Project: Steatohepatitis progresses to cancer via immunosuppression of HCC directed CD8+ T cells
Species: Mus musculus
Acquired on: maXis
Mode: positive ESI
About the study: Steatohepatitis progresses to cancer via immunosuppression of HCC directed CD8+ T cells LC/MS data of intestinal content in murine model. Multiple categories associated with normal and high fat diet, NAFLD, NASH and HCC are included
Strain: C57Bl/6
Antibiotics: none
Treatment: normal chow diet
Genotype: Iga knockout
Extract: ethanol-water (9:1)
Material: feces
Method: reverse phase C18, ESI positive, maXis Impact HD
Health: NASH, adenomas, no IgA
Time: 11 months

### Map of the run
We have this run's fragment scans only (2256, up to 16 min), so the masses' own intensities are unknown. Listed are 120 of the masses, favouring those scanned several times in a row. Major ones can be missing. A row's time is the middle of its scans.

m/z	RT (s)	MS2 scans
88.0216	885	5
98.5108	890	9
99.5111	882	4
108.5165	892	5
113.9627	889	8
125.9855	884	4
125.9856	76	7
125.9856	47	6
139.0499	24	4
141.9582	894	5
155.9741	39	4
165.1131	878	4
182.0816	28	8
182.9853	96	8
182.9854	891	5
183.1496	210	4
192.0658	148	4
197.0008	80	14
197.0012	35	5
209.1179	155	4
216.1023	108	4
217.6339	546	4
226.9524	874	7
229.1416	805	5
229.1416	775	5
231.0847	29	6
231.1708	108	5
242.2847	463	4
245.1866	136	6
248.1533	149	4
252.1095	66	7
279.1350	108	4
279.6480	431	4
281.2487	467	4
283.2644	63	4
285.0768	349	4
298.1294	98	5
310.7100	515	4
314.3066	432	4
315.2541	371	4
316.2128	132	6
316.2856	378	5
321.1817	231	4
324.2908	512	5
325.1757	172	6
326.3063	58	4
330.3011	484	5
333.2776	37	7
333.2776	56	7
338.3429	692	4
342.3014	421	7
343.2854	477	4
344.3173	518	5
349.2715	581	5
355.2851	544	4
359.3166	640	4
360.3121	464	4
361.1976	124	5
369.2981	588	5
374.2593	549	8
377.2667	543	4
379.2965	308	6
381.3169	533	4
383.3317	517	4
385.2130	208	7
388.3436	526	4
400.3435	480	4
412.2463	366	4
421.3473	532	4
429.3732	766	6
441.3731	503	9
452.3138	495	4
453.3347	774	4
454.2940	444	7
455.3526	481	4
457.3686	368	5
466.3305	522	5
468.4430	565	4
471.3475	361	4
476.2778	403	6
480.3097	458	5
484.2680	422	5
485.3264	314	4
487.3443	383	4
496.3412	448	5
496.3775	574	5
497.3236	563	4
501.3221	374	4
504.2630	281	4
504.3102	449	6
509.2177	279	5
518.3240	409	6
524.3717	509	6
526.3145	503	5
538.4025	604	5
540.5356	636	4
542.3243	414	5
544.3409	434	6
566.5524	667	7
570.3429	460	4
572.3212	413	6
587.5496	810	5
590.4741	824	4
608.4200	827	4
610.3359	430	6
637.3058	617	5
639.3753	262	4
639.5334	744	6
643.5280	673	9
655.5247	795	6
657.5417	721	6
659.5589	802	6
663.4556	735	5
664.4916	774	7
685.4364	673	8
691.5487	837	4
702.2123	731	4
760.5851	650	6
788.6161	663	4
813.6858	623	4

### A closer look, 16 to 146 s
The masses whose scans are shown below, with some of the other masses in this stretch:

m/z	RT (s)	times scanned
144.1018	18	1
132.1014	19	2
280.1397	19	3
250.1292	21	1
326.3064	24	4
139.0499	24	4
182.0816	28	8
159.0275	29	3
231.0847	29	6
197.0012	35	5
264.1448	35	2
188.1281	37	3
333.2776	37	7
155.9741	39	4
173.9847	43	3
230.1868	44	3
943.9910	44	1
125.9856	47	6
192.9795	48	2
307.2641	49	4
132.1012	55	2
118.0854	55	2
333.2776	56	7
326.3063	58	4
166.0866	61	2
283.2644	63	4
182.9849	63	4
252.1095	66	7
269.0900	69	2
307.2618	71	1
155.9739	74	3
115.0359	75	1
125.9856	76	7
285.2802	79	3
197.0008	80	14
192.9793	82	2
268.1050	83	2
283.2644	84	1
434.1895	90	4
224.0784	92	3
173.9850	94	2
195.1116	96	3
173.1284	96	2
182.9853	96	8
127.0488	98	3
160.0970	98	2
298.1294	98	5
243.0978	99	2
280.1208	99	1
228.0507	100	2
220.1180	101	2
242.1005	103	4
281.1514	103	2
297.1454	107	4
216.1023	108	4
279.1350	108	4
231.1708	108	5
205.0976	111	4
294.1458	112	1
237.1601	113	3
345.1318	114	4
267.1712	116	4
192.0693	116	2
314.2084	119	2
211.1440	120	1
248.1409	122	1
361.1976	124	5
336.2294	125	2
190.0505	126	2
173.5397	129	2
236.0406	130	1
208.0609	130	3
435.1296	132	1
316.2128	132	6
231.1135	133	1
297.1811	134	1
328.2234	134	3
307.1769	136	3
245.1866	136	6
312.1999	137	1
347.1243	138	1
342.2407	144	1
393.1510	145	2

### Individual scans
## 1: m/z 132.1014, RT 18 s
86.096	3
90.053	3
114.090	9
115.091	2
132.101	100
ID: Likely formula C6H13NO2 ([M+H]+, ion C6H14NO2+). (p = 0.96).
Peak assignments:
  m/z 86.096 C5H12N+ (CH2O2 lost)
  m/z 114.090 C6H12NO+ (H2O lost)
  m/z 132.101 C6H14NO2+ precursor

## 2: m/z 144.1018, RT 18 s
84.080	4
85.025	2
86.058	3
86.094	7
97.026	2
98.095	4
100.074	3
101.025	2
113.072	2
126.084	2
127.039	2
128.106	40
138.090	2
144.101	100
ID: Tentative composition C7H14NO2+. This ion alone may not settle the call.

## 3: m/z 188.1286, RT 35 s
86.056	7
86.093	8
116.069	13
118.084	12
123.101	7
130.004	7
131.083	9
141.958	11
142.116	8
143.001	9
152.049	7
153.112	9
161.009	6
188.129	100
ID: Tentative composition C9H18NO3+.

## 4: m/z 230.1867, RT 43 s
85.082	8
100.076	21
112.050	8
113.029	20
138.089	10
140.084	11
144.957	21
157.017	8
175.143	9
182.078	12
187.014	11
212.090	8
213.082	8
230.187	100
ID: Tentative composition C11H24N3O2+. This scan alone may not settle the call.

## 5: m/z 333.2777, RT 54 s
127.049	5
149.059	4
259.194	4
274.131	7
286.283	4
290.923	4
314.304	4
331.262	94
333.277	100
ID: Ion formula C20H38NaO2+; adduct and structure open. This ion alone may not settle the call.

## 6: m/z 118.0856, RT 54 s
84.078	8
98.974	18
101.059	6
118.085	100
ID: Tentative composition C5H12NO2+. This scan alone may not settle the call.

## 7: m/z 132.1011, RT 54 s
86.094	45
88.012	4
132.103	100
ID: Ion formula C6H14NO2+; adduct and structure open. This scan alone may not settle the call.

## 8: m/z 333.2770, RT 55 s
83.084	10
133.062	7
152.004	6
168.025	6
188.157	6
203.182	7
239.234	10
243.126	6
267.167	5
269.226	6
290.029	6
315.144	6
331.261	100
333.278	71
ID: Ion formula C20H38NaO2+; adduct and structure open. This ion alone may not settle the call.

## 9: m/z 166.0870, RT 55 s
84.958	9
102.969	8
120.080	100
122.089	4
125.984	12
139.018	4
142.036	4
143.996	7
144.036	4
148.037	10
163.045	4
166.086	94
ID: [M+H]+ of C9H11NO2, probably Phenylalanine, NC(Cc1ccccc1)C(=O)O. This scan alone may not settle the call. (p = 0.77).
Structure candidates for C9H11NO2 [M+H]+, most likely first:
  Phenylalanine, NC(Cc1ccccc1)C(=O)O, p=77%
  none of these, p=23%
Peak assignments:
  m/z 120.080 C8H10N+ phenylalanine immonium
  m/z 166.086 C9H12NO2+ precursor

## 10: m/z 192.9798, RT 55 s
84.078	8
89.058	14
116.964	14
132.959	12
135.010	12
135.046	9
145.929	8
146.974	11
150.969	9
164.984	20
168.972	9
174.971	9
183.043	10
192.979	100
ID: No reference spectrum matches. No confident formula. Losses from the precursor: CO to 164.984, C2H2O to 150.969, CH2O2 to 146.974, C2H4O2 to 132.959.

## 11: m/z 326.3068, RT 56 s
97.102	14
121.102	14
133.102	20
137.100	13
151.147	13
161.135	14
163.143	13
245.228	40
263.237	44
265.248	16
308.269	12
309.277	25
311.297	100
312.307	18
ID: Ion formula C20H40NO2+; adduct and structure open. This scan alone may not settle the call.

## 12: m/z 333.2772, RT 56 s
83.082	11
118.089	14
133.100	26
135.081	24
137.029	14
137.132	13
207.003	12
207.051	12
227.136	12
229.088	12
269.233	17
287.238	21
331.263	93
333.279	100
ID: Ion formula C20H38NaO2+; adduct and structure open. This ion alone may not settle the call.

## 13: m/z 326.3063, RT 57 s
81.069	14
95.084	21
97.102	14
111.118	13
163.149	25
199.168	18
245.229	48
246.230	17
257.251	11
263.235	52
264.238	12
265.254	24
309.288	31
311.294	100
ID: Ion formula C20H40NO2+; adduct and structure open.

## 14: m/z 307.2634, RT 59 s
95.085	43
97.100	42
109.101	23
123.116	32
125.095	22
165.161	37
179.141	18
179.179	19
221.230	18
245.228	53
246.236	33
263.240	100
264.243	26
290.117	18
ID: Ion formula C20H35O2+; adduct and structure open.

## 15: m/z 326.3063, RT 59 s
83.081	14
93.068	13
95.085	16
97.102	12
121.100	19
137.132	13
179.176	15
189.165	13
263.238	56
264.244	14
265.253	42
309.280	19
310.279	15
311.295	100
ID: Ion formula C20H40NO2+; adduct and structure open.

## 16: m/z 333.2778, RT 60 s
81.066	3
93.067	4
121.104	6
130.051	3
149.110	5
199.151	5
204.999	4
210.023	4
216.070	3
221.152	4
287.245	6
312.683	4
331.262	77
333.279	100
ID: Ion formula C20H38NaO2+; adduct and structure open. This ion alone may not settle the call.

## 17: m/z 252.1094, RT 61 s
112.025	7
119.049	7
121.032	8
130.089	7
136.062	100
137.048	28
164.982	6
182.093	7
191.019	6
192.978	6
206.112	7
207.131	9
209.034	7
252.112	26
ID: [M+H]+ of C10H13N5O3; a weak lead is cordycepin, Nc1ncnc2c1ncn2C1OC(CO)CC1O or something close to it. (p = 0.55).
Structure candidates for C10H13N5O3 [M+H]+, most likely first:
  cordycepin, Nc1ncnc2c1ncn2C1OC(CO)CC1O, p=34%
  5'-deoxyadenosine, CC1OC(n2cnc3c(N)ncnc32)C(O)C1O, p=5%
  Oxetanocin A, Nc1ncnc2c1ncn2C1OC(CO)C1CO, p=3%
  none of these, p=58%
Peak assignments:
  m/z 136.062 C5H6N5+
  m/z 137.048 C7H7NO2+•
  m/z 182.093 C8H12N3O2+ (C2H2N2O lost)
  m/z 252.112 C10H14N5O3+ precursor

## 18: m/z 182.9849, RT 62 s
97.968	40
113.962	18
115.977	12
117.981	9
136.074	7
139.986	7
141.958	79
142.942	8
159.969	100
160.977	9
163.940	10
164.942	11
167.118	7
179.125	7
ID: Likely inorganic or metal-containing ion. (p = 0.80)

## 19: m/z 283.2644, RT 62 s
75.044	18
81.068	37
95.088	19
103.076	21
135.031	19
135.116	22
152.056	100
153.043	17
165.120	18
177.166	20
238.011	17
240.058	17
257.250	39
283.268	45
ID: Ion formula C18H35O2+; adduct and structure open. This scan alone may not settle the call. Some main peaks are unassigned, so the spectrum may be mixed.

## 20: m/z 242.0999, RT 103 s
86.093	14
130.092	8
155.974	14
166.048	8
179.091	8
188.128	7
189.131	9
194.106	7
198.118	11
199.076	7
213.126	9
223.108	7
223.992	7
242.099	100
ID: Ion formula C9H17NNaO5+; adduct and structure open. This ion alone may not settle the call.

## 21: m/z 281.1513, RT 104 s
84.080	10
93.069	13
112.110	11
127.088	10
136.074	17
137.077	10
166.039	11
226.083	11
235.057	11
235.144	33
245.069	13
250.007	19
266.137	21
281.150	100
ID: Ion formula C14H21N2O4+; adduct and structure open. This scan alone may not settle the call.

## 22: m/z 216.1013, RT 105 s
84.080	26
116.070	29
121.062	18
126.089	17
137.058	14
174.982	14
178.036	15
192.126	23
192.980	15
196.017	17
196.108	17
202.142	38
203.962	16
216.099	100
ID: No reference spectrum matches. No confident formula. Low-mass fragments fit 84.080 C5H10N+.

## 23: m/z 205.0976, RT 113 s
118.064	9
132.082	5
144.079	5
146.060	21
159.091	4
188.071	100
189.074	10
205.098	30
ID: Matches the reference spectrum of Tryptophan. Formula C11H12N2O2, ion [M+H]+, structure NC(Cc1c[nH]c2ccccc12)C(=O)O. The isomer O=C(O)CNCc1c[nH]c2ccccc12 fits about as well. (Organoheterocyclic compounds > Indoles and derivatives).
Peak assignments:
  m/z 146.060 C9H8NO+ (C2H5NO lost)
  m/z 159.091 C10H11N2+ (CH2O2 lost)
  m/z 188.071 C11H10NO2+ (NH3 lost)
  m/z 205.098 C11H13N2O2+ precursor

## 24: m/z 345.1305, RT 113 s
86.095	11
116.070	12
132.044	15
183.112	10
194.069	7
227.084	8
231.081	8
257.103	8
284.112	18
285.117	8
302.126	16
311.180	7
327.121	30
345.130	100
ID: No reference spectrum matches. No confident formula. Low-mass fragments fit 116.070 C5H10NO2+.

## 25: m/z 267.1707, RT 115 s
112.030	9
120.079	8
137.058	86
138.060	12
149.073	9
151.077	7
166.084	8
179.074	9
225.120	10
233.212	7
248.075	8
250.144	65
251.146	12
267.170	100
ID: Likely formula C14H22N2O3 ([M+H]+, ion C14H23N2O3+). (p = 0.84).
Structure candidates for C14H22N2O3 [M+H]+, most likely first:
  COc1cc(CCC(=O)NCCCCN)ccc1O, p=15%
  none of these, p=85%
Peak assignments:
  m/z 137.058 C8H9O2+
  m/z 250.144 C14H20NO3+ (NH3 lost)
  m/z 267.170 C14H23N2O3+ precursor

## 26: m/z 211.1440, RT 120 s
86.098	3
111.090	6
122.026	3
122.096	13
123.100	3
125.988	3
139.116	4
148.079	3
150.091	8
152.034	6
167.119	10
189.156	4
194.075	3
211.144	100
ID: Tentative composition C11H19N2O2+.

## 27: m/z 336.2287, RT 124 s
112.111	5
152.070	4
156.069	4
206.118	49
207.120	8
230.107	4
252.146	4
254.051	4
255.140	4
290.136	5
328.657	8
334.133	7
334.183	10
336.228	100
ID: Likely formula C18H29N3O3 ([M+H]+, ion C18H30N3O3+). This scan alone may not settle the call. (p = 0.72).
Peak assignments:
  m/z 112.111 C7H14N+
  m/z 152.070 C8H10NO2+
  m/z 206.118 C12H16NO2+
  m/z 336.228 C18H30N3O3+ precursor

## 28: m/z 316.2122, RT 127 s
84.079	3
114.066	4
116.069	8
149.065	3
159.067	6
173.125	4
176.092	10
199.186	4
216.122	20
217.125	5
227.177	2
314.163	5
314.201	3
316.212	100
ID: Tentative composition C16H30NO5+.

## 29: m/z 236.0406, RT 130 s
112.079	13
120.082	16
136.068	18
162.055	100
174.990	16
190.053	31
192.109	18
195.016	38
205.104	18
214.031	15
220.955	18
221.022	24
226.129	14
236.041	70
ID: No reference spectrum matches. No confident formula.

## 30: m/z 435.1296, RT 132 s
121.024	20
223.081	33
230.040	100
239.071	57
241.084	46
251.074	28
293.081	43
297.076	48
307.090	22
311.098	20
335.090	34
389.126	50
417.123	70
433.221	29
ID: Tentative composition C21H23O10+.

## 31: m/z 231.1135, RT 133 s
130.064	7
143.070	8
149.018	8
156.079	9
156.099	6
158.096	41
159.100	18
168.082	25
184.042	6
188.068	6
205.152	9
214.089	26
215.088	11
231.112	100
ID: Likely formula C13H14N2O2 ([M+H]+, ion C13H15N2O2+).

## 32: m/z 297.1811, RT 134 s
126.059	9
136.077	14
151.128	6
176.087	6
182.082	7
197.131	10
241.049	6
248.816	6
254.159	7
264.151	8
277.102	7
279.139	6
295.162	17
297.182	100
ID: Tentative composition C15H25N2O4+. This scan alone may not settle the call.

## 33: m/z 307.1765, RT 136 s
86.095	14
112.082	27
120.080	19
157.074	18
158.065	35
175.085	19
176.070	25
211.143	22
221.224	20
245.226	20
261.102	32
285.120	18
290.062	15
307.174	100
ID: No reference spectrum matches. No confident formula. Low-mass fragments fit 86.095 C5H12N+.

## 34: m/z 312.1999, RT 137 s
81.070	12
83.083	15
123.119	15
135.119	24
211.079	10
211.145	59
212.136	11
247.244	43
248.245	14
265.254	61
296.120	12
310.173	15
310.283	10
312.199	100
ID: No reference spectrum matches. No confident formula. Low-mass fragments fit 81.070 C6H9+.

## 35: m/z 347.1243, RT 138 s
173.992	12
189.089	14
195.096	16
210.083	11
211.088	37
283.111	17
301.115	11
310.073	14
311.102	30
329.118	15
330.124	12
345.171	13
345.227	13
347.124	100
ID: Likely formula C17H18N2O6 ([M+H]+, ion C17H19N2O6+).

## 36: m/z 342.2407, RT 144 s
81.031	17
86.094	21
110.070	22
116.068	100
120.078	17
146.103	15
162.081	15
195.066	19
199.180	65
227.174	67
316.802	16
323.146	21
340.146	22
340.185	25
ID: Ion formula C17H32N3O4+; adduct and structure open. This scan alone may not settle the call. Some main peaks are unassigned, so the spectrum may be mixed.

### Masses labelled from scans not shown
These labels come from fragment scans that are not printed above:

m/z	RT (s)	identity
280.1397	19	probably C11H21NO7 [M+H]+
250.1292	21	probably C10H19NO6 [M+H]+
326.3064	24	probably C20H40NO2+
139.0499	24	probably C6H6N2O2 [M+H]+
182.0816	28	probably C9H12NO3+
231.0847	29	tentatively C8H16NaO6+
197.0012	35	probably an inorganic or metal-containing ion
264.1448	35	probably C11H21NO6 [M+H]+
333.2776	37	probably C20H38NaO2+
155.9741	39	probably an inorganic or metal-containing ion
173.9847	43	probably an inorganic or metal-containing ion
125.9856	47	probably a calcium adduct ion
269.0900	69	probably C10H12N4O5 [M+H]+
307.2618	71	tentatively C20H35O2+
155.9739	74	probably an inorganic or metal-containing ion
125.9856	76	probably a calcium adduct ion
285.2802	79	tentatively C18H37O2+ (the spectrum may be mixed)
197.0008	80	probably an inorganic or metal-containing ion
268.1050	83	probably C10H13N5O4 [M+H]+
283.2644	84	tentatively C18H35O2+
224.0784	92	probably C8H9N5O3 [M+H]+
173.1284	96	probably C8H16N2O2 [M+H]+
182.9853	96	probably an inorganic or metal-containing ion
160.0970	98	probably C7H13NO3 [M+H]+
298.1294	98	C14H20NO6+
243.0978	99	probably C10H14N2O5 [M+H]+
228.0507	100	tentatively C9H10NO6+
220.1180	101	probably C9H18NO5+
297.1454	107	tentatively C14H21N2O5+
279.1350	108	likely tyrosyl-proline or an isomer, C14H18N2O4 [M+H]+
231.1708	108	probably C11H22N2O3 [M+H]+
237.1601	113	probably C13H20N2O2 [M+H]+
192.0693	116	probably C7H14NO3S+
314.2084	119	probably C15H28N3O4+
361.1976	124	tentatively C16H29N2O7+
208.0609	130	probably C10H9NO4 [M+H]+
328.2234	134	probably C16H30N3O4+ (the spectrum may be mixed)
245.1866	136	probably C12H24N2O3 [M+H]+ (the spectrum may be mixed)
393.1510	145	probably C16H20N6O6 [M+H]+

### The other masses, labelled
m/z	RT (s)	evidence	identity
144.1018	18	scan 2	tentatively C7H14NO2+
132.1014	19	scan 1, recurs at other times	probably C6H13NO2 [M+H]+ (perhaps background, or a peak's tail)
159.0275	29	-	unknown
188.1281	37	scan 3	tentatively C9H18NO3+
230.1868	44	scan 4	tentatively C11H24N3O2+
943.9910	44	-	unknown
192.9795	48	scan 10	unknown
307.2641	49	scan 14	probably C20H35O2+
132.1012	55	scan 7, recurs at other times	probably C6H14NO2+ (perhaps background, or a peak's tail)
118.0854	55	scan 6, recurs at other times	tentatively C5H12NO2+ (perhaps background, or a peak's tail)
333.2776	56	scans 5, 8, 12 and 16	probably C20H38NaO2+
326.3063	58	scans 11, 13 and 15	probably C20H40NO2+
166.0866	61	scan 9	likely Phenylalanine, C9H11NO2 [M+H]+
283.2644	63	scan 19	probably C18H35O2+ (the spectrum may be mixed)
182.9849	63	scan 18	probably an inorganic or metal-containing ion
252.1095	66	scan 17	tentatively cordycepin or an isomer, C10H13N5O3 [M+H]+
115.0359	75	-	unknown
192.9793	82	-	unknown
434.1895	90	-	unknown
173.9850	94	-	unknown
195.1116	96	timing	probably [M+Na]+ of the molecule that gives 173.1284 (C8H16N2O2)
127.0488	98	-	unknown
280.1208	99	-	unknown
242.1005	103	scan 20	probably C9H17NNaO5+
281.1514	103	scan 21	probably C14H21N2O4+
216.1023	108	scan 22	unknown
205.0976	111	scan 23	putatively Tryptophan or an isomer, C11H12N2O2 [M+H]+
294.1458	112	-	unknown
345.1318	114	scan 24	unknown
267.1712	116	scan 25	probably C14H22N2O3 [M+H]+
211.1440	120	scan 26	tentatively C11H19N2O2+
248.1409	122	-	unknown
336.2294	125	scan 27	probably C18H29N3O3 [M+H]+
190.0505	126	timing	probably [M+H-H2O]+ of the molecule that gives 208.0609 (C10H9NO4)
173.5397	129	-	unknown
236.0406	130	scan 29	unknown
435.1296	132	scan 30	tentatively C21H23O10+
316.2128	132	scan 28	tentatively C16H30NO5+
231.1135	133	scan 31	probably C13H14N2O2 [M+H]+
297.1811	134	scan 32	tentatively C15H25N2O4+
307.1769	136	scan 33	unknown
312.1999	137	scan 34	unknown
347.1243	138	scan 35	probably C17H18N2O6 [M+H]+
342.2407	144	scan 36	probably C17H32N3O4+ (the spectrum may be mixed)

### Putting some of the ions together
- At 96 s, 2 masses probably come from one molecule, C8H16N2O2: 173.1284 [M+H]+ and 195.1116 [M+Na]+.
- At 130 s, 2 masses probably come from one molecule, C10H9NO4: 208.0609 [M+H]+ and 190.0505 [M+H-H2O]+.